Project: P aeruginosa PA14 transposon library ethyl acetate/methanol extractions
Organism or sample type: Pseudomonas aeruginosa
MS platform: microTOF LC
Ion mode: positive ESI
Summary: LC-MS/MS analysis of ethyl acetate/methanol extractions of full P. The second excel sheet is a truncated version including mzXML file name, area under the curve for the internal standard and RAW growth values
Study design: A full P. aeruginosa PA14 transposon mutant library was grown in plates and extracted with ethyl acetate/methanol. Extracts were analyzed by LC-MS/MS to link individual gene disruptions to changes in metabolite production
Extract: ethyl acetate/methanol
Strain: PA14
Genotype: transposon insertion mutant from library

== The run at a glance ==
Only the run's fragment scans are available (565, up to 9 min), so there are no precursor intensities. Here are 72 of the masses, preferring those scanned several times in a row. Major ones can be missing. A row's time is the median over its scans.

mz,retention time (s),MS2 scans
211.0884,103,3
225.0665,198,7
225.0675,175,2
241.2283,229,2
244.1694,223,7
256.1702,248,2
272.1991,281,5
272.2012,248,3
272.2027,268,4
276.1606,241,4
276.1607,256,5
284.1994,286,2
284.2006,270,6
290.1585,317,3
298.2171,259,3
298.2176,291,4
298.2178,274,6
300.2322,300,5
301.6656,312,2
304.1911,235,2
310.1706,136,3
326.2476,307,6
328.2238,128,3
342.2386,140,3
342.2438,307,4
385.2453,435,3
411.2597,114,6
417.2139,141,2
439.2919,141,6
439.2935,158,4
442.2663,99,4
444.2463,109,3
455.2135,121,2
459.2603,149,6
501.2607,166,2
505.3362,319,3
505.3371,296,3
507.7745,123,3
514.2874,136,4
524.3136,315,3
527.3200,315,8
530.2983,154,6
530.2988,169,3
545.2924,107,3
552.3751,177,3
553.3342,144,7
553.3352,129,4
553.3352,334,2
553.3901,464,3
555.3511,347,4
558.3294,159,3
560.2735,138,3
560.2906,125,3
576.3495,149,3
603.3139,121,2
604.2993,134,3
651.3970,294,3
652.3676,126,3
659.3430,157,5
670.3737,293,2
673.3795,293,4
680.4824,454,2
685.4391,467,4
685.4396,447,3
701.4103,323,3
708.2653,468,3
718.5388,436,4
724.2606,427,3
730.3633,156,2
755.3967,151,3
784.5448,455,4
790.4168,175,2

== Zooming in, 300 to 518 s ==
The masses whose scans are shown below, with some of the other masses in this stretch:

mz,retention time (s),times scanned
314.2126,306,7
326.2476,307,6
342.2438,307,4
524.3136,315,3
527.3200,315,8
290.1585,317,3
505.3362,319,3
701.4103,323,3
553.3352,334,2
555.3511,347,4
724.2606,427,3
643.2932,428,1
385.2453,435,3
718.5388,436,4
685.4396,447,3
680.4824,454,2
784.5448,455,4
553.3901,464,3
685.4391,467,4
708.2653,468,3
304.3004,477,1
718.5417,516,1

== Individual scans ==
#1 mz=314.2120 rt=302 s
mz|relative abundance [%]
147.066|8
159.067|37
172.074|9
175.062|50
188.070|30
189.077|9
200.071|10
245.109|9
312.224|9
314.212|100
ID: Likely formula C20H27NO2 ([M+H]+, ion C20H28NO2+). Estimated probability 0.92.
Fragment ions:
314.212 C20H28NO2+ precursor
200.071 C12H10NO2+
188.070 C11H10NO2+
172.074 C11H10NO+

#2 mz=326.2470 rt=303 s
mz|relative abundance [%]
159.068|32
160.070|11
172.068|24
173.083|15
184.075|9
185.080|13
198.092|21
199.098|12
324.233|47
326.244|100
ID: The ion is C22H32NO+.

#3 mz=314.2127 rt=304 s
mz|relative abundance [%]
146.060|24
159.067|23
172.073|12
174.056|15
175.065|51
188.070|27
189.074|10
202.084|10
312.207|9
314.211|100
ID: Likely formula C20H27NO2 ([M+H]+, ion C20H28NO2+). Estimated probability 0.93. Likely class: Quinolines and derivatives.
Structure candidates for C20H27NO2 [M+H]+, most likely first:
1-hydroxy-2-[(Z)-undec-4-enyl]quinolin-4-one, CCCCCCC=CCCCc1cc(=O)c2ccccc2n1O (22%)
CCCCCCC=CCCCc1[nH]c2ccccc2c(=O)c1O (in silico) (3%)
something else (75%)
Fragment ions:
202.084 C12H12NO2+
188.070 C11H10NO2+
174.056 C10H8NO2+
146.060 C9H8NO+

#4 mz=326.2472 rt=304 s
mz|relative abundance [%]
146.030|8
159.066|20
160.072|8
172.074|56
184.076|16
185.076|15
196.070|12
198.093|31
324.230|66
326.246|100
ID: Likely formula C22H31NO ([M+H]+, ion C22H32NO+).

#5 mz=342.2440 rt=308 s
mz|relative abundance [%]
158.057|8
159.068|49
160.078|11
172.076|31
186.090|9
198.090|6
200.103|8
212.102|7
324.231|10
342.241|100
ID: Likely formula C22H31NO2 ([M+H]+, ion C22H32NO2+). Estimated probability 0.94.
Fragment ions:
342.241 C22H32NO2+ precursor
324.231 C22H30NO+
198.090 C13H12NO+
186.090 C12H12NO+
172.076 C11H10NO+

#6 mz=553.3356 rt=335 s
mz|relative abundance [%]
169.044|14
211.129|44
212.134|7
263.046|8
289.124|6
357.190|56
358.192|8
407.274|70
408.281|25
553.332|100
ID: Likely formula C28H50O9 ([M+Na]+, ion C28H50NaO9+). Estimated probability 0.92.
Structure candidates for C28H50O9 [M+Na]+, most likely first:
CCCCCCC=CCC(CC(=O)OC(CCCCCCC)CC(=O)O)OC1OC(C)C(O)C(O)C1O (12%)
CCCCCCCC=CC(CC(=O)O)OC(=O)CC(CCCCCCC)OC1OC(C)C(O)C(O)C1O (in silico) (11%)
something else (77%)
Fragment ions:
553.332 C28H50NaO9+ precursor
407.274 C22H40NaO5+
211.129 C10H20NaO3+

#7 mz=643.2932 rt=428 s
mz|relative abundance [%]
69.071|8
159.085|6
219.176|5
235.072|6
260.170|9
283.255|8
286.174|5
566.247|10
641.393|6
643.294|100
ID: Likely formula C33H50O7P2 ([M+Na]+, ion C33H50NaO7P2+). This ion alone may not settle the call. Estimated probability 0.90.
Fragment ions:
643.294 C33H50NaO7P2+ precursor
219.176 C15H23O+
69.071 C5H9+

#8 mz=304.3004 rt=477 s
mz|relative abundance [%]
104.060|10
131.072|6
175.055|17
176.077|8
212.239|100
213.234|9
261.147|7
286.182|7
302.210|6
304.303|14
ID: The ion is C21H38N+. Estimated probability 0.93. Likely class: Benzene and substituted derivatives.
Fragment ions:
304.303 C21H38N+ precursor
212.239 C14H30N+

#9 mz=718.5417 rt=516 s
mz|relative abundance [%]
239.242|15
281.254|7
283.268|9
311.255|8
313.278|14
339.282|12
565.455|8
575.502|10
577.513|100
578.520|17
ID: The ion is C39H77NO8P+. Estimated probability 0.98.
Fragment ions:
311.255 C19H35O3+

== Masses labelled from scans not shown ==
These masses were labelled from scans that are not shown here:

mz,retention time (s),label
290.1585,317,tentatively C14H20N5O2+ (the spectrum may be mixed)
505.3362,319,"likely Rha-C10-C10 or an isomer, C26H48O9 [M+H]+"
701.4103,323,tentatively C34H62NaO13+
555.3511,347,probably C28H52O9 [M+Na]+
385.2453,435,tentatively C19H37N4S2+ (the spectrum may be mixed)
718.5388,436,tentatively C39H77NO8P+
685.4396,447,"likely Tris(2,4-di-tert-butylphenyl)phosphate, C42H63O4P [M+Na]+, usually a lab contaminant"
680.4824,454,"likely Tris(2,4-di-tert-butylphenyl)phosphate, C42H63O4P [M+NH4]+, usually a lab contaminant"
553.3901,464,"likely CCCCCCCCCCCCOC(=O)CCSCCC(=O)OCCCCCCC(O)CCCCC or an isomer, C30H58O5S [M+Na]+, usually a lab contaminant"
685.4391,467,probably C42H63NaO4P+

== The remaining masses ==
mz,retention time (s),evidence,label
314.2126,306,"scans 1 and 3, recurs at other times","probably C20H27NO2 [M+H]+ (perhaps background, or a peak's tail)"
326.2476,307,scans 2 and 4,probably C22H31NO [M+H]+
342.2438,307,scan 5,probably C22H31NO2 [M+H]+
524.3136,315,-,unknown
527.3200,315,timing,probably [M+Na]+ of the molecule that gives 505.3362 (likely Rha-C10-C10 or an isomer)
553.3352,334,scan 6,probably C28H50O9 [M+Na]+
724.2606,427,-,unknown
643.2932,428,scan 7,probably C33H50O7P2 [M+Na]+
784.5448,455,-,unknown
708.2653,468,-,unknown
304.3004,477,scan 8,C21H38N+
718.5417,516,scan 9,C39H77NO8P+

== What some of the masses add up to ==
- At 319 s, 2 masses probably come from one molecule, likely Rha-C10-C10 or an isomer (C26H48O9): 505.3362 [M+H]+ and 527.3200 [M+Na]+.